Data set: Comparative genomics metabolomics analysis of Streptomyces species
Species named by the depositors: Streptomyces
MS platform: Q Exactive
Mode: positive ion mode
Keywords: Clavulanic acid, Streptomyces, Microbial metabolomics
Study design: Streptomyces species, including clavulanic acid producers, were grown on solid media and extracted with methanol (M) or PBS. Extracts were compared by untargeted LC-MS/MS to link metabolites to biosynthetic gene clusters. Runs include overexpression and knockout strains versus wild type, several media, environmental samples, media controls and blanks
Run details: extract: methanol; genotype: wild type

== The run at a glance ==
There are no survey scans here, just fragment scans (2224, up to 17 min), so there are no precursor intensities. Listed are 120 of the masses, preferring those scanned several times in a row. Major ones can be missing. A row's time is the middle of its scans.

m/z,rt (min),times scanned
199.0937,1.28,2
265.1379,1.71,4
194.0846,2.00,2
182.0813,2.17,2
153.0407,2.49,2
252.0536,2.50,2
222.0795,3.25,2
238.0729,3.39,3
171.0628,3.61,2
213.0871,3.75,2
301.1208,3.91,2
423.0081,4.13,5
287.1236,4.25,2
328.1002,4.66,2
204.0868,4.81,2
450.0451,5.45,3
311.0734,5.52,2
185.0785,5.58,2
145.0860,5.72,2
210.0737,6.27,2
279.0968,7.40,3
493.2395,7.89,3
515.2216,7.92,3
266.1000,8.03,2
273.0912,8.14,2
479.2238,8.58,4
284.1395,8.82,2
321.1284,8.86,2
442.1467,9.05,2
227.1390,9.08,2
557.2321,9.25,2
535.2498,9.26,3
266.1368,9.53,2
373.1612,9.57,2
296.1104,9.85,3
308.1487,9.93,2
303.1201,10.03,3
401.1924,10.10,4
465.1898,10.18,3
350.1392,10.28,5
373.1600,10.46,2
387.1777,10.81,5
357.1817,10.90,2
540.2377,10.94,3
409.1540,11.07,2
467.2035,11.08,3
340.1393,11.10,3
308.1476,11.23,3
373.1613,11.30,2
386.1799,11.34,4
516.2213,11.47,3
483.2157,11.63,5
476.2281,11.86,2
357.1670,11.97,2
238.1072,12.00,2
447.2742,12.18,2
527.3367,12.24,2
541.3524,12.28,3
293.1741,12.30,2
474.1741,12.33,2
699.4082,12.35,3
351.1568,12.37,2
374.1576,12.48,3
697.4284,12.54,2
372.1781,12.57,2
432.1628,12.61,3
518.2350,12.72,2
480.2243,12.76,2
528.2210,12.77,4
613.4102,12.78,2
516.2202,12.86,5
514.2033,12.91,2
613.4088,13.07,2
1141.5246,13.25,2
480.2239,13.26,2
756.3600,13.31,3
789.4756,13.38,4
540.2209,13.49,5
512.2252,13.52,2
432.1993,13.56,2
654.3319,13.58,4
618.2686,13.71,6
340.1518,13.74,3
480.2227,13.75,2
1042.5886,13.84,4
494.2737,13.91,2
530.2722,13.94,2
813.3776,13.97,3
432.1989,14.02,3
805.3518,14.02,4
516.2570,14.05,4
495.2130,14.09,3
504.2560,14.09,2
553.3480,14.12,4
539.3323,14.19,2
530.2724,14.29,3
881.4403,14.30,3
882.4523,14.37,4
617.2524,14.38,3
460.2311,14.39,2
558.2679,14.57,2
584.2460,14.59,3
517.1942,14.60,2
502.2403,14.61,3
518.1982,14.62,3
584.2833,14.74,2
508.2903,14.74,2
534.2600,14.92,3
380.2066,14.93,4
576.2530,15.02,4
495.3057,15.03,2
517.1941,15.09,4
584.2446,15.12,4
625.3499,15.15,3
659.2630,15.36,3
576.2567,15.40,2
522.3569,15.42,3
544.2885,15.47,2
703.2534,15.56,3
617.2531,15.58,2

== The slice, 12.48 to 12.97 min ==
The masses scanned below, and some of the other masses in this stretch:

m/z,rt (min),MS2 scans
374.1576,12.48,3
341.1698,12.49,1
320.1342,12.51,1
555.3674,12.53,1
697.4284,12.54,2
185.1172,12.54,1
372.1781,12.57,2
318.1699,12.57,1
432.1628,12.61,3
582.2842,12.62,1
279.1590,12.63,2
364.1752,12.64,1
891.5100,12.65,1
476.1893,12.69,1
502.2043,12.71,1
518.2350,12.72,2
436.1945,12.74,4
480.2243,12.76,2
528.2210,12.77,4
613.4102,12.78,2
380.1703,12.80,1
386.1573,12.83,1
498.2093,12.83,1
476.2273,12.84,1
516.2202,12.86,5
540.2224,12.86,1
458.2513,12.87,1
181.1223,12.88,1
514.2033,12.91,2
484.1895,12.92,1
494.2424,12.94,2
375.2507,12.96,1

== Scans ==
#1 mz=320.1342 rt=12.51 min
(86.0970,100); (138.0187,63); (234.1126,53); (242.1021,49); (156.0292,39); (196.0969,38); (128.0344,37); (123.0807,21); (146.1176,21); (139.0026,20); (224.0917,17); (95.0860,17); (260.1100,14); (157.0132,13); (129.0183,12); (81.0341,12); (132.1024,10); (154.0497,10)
Composition C13H22NO8+; not identified further. Confidence 0.99.
Peak formulas, by exact mass: m/z 242.1021 C11H16NO5+ | m/z 224.0917 C11H14NO4+ | m/z 196.0969 C10H14NO3+ | m/z 157.0132 C6H5O5+ | m/z 156.0292 C6H6NO4+ | m/z 154.0497 C7H8NO3+ | m/z 146.1176 C7H16NO2+ | m/z 138.0187 C6H4NO3+ | m/z 132.1024 C6H14NO2+ | m/z 129.0183 C5H5O4+ | m/z 128.0344 C5H6NO3+ | m/z 123.0807 C8H11O+ | m/z 95.0860 C7H11+ | m/z 86.0970 C5H12N+ | m/z 81.0341 C5H5O+

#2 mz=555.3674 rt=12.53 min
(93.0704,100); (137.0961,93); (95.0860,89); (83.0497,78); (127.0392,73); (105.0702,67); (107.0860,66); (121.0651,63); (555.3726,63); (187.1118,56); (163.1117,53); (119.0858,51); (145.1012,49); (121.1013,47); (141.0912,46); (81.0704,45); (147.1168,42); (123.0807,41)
Composition C34H51O6+; not identified further. Confidence 0.96.
Peak formulas, by exact mass: m/z 555.3726 C34H51O6+ precursor | m/z 187.1118 C13H15O+ | m/z 163.1117 C11H15O+ | m/z 147.1168 C11H15+ | m/z 145.1012 C11H13+ | m/z 141.0912 C8H13O2+ | m/z 137.0961 C9H13O+ | m/z 127.0392 C6H7O3+ | m/z 123.0807 C8H11O+ | m/z 121.1013 C9H13+ | m/z 121.0651 C8H9O+ | m/z 119.0858 C9H11+ | m/z 107.0860 C8H11+ | m/z 105.0702 C8H9+ | m/z 95.0860 C7H11+ | m/z 93.0704 C7H9+ | m/z 83.0497 C5H7O+ | m/z 81.0704 C6H9+

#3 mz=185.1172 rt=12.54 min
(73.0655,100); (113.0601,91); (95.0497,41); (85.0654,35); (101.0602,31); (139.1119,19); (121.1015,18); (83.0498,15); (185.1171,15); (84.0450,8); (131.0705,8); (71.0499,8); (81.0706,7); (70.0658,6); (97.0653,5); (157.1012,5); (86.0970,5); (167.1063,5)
Composition C10H17O3+; not identified further. Confidence 0.96.
Peak formulas, by exact mass: m/z 185.1171 C10H17O3+ precursor | m/z 167.1063 C10H15O2+ | m/z 139.1119 C9H15O+ | m/z 131.0705 C6H11O3+ | m/z 121.1015 C9H13+ | m/z 113.0601 C6H9O2+ | m/z 101.0602 C5H9O2+ | m/z 97.0653 C6H9O+ | m/z 95.0497 C6H7O+ | m/z 85.0654 C5H9O+ | m/z 83.0498 C5H7O+ | m/z 81.0706 C6H9+ | m/z 73.0655 C4H9O+ | m/z 71.0499 C4H7O+

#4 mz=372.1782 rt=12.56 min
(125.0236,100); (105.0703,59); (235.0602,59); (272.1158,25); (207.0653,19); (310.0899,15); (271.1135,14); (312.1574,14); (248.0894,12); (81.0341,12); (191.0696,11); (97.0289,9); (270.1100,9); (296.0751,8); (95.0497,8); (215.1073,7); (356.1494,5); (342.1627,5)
Precursor loses C2H4O2 to 312.1574. By mass alone: 125.0236 C6H5O3+, 105.0703 C8H9+, 97.0289 C5H5O2+, 95.0497 C6H7O+, 81.0341 C5H5O+. No formula scored well. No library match.

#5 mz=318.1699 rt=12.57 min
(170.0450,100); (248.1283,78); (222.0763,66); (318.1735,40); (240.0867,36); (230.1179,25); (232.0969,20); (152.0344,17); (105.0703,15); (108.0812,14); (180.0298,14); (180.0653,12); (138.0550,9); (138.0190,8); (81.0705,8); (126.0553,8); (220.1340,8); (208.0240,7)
Ion formula probably C18H24NO4+. Confidence 0.83.
Peak formulas, by exact mass: m/z 318.1735 C18H24NO4+ precursor | m/z 248.1283 C14H18NO3+ | m/z 232.0969 C13H14NO3+ | m/z 230.1179 C14H16NO2+ | m/z 222.0763 C11H12NO4+ | m/z 220.1340 C13H18NO2+ | m/z 180.0653 C9H10NO3+ | m/z 180.0298 C8H6NO4+ | m/z 170.0450 C7H8NO4+ | m/z 152.0344 C7H6NO3+ | m/z 138.0550 C7H8NO2+ | m/z 138.0190 C6H4NO3+ | m/z 126.0553 C6H8NO2+ | m/z 108.0812 C7H10N+ | m/z 105.0703 C8H9+ | m/z 81.0705 C6H9+

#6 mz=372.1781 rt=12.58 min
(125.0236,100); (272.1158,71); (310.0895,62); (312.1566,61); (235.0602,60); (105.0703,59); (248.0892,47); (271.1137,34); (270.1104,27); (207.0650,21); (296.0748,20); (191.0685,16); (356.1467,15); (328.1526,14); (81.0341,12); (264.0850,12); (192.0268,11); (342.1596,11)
Precursor loses C2H4O2 to 312.1566. By mass alone: 125.0236 C6H5O3+, 105.0703 C8H9+, 81.0341 C5H5O+. No formula scored well. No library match.

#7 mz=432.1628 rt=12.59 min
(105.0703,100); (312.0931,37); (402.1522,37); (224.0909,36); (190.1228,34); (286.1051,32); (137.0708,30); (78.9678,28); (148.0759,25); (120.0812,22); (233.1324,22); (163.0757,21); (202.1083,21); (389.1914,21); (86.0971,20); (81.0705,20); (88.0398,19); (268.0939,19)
Ion formula probably C20H27NNaO8+. This ion alone may not settle the call. Confidence 0.50.
Peak formulas, by exact mass: m/z 402.1522 C19H25NNaO7+ | m/z 286.1051 C14H17NNaO4+ | m/z 268.0939 C13H16O6+• | m/z 233.1324 C18H17+ | m/z 202.1083 C9H16NO4+ | m/z 190.1228 C12H16NO+ | m/z 163.0757 C10H11O2+ | m/z 148.0759 C9H10NO+ | m/z 120.0812 C8H10N+ | m/z 105.0703 C8H9+ | m/z 88.0398 C3H6NO2+ | m/z 86.0971 C5H12N+ | m/z 81.0705 C6H9+

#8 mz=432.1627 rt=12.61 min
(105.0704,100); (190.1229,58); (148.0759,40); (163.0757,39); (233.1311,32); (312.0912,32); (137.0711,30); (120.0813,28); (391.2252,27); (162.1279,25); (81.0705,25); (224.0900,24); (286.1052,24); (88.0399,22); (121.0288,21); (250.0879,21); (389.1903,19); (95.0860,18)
Ion formula probably C20H27NNaO8+. This ion alone may not settle the call. Confidence 0.89.
Peak formulas, by exact mass: m/z 286.1052 C14H17NNaO4+ | m/z 224.0900 C9H15NNaO4+ | m/z 190.1229 C12H16NO+ | m/z 163.0757 C10H11O2+ | m/z 162.1279 C11H16N+ | m/z 148.0759 C9H10NO+ | m/z 121.0288 C7H5O2+ | m/z 120.0813 C8H10N+ | m/z 105.0704 C8H9+ | m/z 95.0860 C7H11+ | m/z 88.0399 C3H6NO2+ | m/z 81.0705 C6H9+

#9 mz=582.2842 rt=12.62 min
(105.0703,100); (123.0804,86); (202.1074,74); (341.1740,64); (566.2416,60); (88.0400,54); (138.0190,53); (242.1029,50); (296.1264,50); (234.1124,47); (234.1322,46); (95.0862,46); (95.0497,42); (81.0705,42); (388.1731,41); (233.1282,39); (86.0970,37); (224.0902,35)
By mass alone: 123.0804 C8H11O+, 105.0703 C8H9+, 95.0862 C7H11+, 95.0497 C6H7O+, 88.0400 C3H6NO2+, 86.0970 C5H12N+, 81.0705 C6H9+. Commonly read as 86.0970 (leucine or isoleucine immonium), though other structures fit. Tentative formulas, best first: C28H44N3O8S+, score 0.34. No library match.

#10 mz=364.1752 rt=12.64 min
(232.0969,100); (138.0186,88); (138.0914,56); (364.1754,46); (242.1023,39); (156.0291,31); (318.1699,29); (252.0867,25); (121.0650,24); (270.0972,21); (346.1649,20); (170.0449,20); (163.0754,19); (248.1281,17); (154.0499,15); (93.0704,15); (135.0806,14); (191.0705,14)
C19H26NO6+; most likely C19H25NO6 as [M+H]+. No structure assigned. Confidence 0.94.
Peak formulas, by exact mass: m/z 364.1754 C19H26NO6+ precursor | m/z 346.1649 C19H24NO5+ | m/z 318.1699 C18H24NO4+ | m/z 270.0972 C12H16NO6+ | m/z 252.0867 C12H14NO5+ | m/z 248.1281 C14H18NO3+ | m/z 242.1023 C11H16NO5+ | m/z 232.0969 C13H14NO3+ | m/z 191.0705 C11H11O3+ | m/z 170.0449 C7H8NO4+ | m/z 163.0754 C10H11O2+ | m/z 156.0291 C6H6NO4+ | m/z 154.0499 C7H8NO3+ | m/z 138.0914 C8H12NO+ | m/z 138.0186 C6H4NO3+ | m/z 135.0806 C9H11O+ | m/z 121.0650 C8H9O+ | m/z 93.0704 C7H9+

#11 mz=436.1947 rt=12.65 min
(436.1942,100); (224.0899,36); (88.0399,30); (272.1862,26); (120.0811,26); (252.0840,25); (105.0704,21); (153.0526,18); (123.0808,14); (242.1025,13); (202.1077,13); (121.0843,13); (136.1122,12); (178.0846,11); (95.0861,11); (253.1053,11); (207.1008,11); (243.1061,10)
Ion formula probably C20H31NNaO8+. Confidence 0.50.
Peak formulas, by exact mass: m/z 436.1942 C20H31NNaO8+ precursor | m/z 272.1862 C14H26NO4+ | m/z 253.1053 C11H18NaO5+ | m/z 252.0840 C10H15NNaO5+ | m/z 242.1025 C11H16NO5+ | m/z 224.0899 C9H15NNaO4+ | m/z 202.1077 C9H16NO4+ | m/z 178.0846 C8H13NNaO2+ | m/z 153.0526 C6H10NaO3+ | m/z 136.1122 C9H14N+ | m/z 123.0808 C8H11O+ | m/z 120.0811 C8H10N+ | m/z 105.0704 C8H9+ | m/z 95.0861 C7H11+ | m/z 88.0399 C3H6NO2+

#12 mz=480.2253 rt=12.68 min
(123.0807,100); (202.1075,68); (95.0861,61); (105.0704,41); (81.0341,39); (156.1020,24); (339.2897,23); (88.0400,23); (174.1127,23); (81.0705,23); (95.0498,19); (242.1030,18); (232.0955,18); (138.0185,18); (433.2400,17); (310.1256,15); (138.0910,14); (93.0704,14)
By mass alone: 174.1127 C8H16NO3+, 156.1020 C8H14NO2+, 123.0807 C8H11O+, 105.0704 C8H9+, 95.0861 C7H11+, 95.0498 C6H7O+, 93.0704 C7H9+, 88.0400 C3H6NO2+, 81.0705 C6H9+, 81.0341 C5H5O+. No formula scored well. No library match.

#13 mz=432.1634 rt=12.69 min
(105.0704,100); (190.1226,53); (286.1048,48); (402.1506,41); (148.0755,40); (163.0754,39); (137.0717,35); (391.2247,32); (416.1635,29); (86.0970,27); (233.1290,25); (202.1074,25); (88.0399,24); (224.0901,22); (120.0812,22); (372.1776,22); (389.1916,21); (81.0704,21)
By mass alone: 137.0717 C7H9N2O+, 120.0812 C8H10N+, 105.0704 C8H9+, 88.0399 C3H6NO2+, 86.0970 C5H12N+, 81.0704 C6H9+. Commonly read as 120.0812 (phenylalanine immonium), 86.0970 (leucine or isoleucine immonium), though other structures fit. No formula scored well. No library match.

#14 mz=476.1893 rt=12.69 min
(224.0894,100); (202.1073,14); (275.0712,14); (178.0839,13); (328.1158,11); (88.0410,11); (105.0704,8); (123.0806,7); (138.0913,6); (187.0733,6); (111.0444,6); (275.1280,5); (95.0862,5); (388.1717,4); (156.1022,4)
By mass alone: 138.0913 C8H12NO+, 123.0806 C8H11O+, 111.0444 C6H7O2+, 105.0704 C8H9+, 95.0862 C7H11+. No formula scored well. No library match.

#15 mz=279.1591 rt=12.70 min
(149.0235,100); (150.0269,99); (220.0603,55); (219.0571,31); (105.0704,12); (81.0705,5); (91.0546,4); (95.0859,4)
[M+H]+ of C16H22O4; a weak lead is Dibutyl phthalate, CCCCOC(=O)c1ccccc1C(=O)OCCCC or something close to it. Much of the strong signal is not assigned to this ion.

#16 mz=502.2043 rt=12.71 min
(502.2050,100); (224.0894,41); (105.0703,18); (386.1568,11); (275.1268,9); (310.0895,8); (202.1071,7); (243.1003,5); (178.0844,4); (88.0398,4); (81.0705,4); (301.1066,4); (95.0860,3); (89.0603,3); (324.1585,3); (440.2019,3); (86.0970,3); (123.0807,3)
By mass alone: 123.0807 C8H11O+, 105.0703 C8H9+, 95.0860 C7H11+, 89.0603 C4H9O2+, 88.0398 C3H6NO2+, 86.0970 C5H12N+, 81.0705 C6H9+. No formula scored well. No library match.

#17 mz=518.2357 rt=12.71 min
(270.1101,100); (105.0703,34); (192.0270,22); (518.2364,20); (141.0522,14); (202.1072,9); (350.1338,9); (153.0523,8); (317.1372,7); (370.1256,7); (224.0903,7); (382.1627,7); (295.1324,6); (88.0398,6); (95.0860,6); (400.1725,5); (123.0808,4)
By mass alone: 105.0703 C8H9+, 95.0860 C7H11+, 88.0398 C3H6NO2+. Tentative formulas, best first: C25H37NNaO9+, score 0.08. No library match.

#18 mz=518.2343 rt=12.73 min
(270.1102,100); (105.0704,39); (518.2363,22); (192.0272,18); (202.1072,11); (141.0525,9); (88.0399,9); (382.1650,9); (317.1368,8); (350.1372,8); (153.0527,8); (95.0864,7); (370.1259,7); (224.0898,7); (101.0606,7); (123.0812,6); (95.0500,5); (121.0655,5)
By mass alone: 123.0812 C8H11O+, 105.0704 C8H9+, 88.0399 C3H6NO2+. No formula scored well. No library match.

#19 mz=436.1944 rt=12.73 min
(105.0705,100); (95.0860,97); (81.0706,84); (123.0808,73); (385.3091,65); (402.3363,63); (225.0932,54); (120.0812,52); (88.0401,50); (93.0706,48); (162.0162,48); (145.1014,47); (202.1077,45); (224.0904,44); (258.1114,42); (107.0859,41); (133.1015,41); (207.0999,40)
By mass alone: 145.1014 C11H13+, 133.1015 C10H13+, 123.0808 C8H11O+, 120.0812 C8H10N+, 107.0859 C8H11+, 105.0705 C8H9+, 95.0860 C7H11+, 93.0706 C7H9+, 81.0706 C6H9+. Commonly read as 120.0812 (phenylalanine immonium), though other structures fit. Tentative formulas, best first: C20H31NNaO8+, score 0.10. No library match.

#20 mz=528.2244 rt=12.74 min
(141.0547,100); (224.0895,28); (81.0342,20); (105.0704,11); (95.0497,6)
By mass alone: 141.0547 C7H9O3+, 105.0704 C8H9+, 95.0497 C6H7O+, 81.0342 C5H5O+. No formula scored well. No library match.

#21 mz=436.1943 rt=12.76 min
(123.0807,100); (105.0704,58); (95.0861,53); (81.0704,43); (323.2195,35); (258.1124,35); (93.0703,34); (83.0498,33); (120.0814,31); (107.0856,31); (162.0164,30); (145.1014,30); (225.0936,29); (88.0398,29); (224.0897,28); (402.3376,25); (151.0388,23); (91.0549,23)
By mass alone: 145.1014 C11H13+, 123.0807 C8H11O+, 120.0814 C8H10N+, 107.0856 C8H11+, 105.0704 C8H9+, 95.0861 C7H11+, 93.0703 C7H9+, 91.0549 C7H7+, 88.0398 C3H6NO2+, 83.0498 C5H7O+, 81.0704 C6H9+. Commonly read as 120.0814 (phenylalanine immonium), 91.0549 (benzyl or tropylium), though other structures fit. No formula scored well. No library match.

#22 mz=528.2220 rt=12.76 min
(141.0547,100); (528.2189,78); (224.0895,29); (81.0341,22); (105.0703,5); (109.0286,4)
By mass alone: 141.0547 C7H9O3+, 105.0703 C8H9+, 81.0341 C5H5O+. No formula scored well. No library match.

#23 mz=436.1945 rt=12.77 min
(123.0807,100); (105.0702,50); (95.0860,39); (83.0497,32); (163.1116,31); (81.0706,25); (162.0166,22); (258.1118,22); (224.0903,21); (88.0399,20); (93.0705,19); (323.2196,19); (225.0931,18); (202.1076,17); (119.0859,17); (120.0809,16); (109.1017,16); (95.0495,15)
By mass alone: 123.0807 C8H11O+, 120.0809 C8H10N+, 119.0859 C9H11+, 109.1017 C8H13+, 105.0702 C8H9+, 95.0860 C7H11+, 95.0495 C6H7O+, 93.0705 C7H9+, 88.0399 C3H6NO2+, 83.0497 C5H7O+, 81.0706 C6H9+. Commonly read as 120.0809 (phenylalanine immonium), though other structures fit. No formula scored well. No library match.

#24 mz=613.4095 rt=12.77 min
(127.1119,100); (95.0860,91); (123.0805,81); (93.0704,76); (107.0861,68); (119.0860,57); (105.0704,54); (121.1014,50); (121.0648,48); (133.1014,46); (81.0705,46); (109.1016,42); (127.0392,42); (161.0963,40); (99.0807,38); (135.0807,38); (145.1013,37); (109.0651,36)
Composition C37H57O7+; not identified further. Confidence 0.93.
Peak formulas, by exact mass: m/z 161.0963 C11H13O+ | m/z 145.1013 C11H13+ | m/z 135.0807 C9H11O+ | m/z 133.1014 C10H13+ | m/z 127.1119 C8H15O+ | m/z 127.0392 C6H7O3+ | m/z 123.0805 C8H11O+ | m/z 121.1014 C9H13+ | m/z 121.0648 C8H9O+ | m/z 119.0860 C9H11+ | m/z 109.1016 C8H13+ | m/z 109.0651 C7H9O+ | m/z 107.0861 C8H11+ | m/z 105.0704 C8H9+ | m/z 99.0807 C6H11O+ | m/z 95.0860 C7H11+ | m/z 93.0704 C7H9+ | m/z 81.0705 C6H9+

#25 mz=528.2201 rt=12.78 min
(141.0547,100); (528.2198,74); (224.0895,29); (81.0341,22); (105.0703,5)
By mass alone: 141.0547 C7H9O3+, 81.0341 C5H5O+. Tentative formulas, best first: C26H35NNaO9+, score 0.32. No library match.

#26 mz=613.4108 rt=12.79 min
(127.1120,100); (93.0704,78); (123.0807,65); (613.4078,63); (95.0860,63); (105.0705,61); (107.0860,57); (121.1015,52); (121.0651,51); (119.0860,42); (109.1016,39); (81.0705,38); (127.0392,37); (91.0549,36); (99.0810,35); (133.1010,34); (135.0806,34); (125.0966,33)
Composition C37H57O7+; not identified further. Confidence 0.93.
Peak formulas, by exact mass: m/z 613.4078 C37H57O7+ precursor | m/z 135.0806 C9H11O+ | m/z 133.1010 C10H13+ | m/z 127.1120 C8H15O+ | m/z 127.0392 C6H7O3+ | m/z 125.0966 C8H13O+ | m/z 123.0807 C8H11O+ | m/z 121.1015 C9H13+ | m/z 121.0651 C8H9O+ | m/z 119.0860 C9H11+ | m/z 109.1016 C8H13+ | m/z 107.0860 C8H11+ | m/z 105.0705 C8H9+ | m/z 99.0810 C6H11O+ | m/z 95.0860 C7H11+ | m/z 93.0704 C7H9+ | m/z 91.0549 C7H7+ | m/z 81.0705 C6H9+

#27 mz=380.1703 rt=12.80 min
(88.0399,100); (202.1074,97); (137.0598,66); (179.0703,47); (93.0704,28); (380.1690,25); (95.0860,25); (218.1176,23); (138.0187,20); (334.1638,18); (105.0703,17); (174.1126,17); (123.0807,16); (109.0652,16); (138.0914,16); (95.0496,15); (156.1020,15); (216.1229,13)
C19H26NO7+; most likely C19H25NO7 as [M+H]+. No structure assigned. Confidence 0.91.
Peak formulas, by exact mass: m/z 380.1690 C19H26NO7+ precursor | m/z 218.1176 C13H16NO2+ | m/z 216.1229 C10H18NO4+ | m/z 202.1074 C9H16NO4+ | m/z 179.0703 C10H11O3+ | m/z 174.1126 C8H16NO3+ | m/z 156.1020 C8H14NO2+ | m/z 138.0914 C8H12NO+ | m/z 138.0187 C6H4NO3+ | m/z 137.0598 C8H9O2+ | m/z 123.0807 C8H11O+ | m/z 109.0652 C7H9O+ | m/z 105.0703 C8H9+ | m/z 95.0860 C7H11+ | m/z 95.0496 C6H7O+ | m/z 93.0704 C7H9+ | m/z 88.0399 C3H6NO2+

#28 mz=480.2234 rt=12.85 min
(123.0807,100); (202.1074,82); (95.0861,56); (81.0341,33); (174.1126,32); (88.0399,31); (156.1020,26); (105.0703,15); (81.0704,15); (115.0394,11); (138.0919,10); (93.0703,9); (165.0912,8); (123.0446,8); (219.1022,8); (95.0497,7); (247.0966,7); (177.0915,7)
C24H34NO9+; most likely C24H33NO9 as [M+H]+. No structure assigned. Confidence 0.91.
Peak formulas, by exact mass: m/z 247.0966 C14H15O4+ | m/z 219.1022 C13H15O3+ | m/z 202.1074 C9H16NO4+ | m/z 177.0915 C11H13O2+ | m/z 174.1126 C8H16NO3+ | m/z 165.0912 C10H13O2+ | m/z 156.1020 C8H14NO2+ | m/z 138.0919 C8H12NO+ | m/z 123.0807 C8H11O+ | m/z 123.0446 C7H7O2+ | m/z 115.0394 C5H7O3+ | m/z 105.0703 C8H9+ | m/z 95.0861 C7H11+ | m/z 95.0497 C6H7O+ | m/z 93.0703 C7H9+ | m/z 88.0399 C3H6NO2+ | m/z 81.0704 C6H9+ | m/z 81.0341 C5H5O+

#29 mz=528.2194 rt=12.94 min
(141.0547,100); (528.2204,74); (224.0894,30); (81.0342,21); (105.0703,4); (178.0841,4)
By mass alone: 141.0547 C7H9O3+, 81.0342 C5H5O+. No formula scored well. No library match.

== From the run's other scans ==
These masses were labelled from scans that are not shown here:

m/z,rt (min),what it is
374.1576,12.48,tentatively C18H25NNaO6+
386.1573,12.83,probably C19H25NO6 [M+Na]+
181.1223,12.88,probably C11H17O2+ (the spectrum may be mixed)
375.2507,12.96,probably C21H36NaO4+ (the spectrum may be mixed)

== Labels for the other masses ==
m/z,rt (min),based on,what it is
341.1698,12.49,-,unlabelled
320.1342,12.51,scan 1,C13H22NO8+
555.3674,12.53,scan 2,C34H51O6+
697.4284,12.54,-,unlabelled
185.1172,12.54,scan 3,C10H17O3+
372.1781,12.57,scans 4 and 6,unlabelled
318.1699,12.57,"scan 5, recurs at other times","tentatively C18H24NO4+ (perhaps background, or a peak's tail)"
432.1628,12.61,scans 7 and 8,tentatively C20H27NNaO8+
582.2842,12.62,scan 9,unlabelled
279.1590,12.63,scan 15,"tentatively Dibutyl phthalate or an isomer, C16H22O4 [M+H]+ (the spectrum may be mixed), usually a lab contaminant"
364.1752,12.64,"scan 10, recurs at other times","probably C19H25NO6 [M+H]+ (perhaps background, or a peak's tail)"
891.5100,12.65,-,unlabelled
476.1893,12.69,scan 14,unlabelled
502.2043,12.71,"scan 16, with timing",probably [M+Na]+ of the molecule that gives 480.2243 (C24H33NO9)
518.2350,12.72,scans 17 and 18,unlabelled
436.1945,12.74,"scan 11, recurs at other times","tentatively C20H31NNaO8+ (perhaps background, or a peak's tail)"
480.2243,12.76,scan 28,probably C24H33NO9 [M+H]+
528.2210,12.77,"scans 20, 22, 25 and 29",unlabelled
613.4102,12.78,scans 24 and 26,C37H57O7+
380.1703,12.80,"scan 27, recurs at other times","probably C19H25NO7 [M+H]+ (perhaps background, or a peak's tail)"
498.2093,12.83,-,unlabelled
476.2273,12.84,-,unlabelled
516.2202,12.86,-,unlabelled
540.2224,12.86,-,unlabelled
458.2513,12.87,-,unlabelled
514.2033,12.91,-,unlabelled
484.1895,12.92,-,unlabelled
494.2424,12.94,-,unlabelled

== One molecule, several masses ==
- At 12.76 min, 2 masses probably come from one molecule, C24H33NO9: 480.2243 [M+H]+ and 502.2043 [M+Na]+.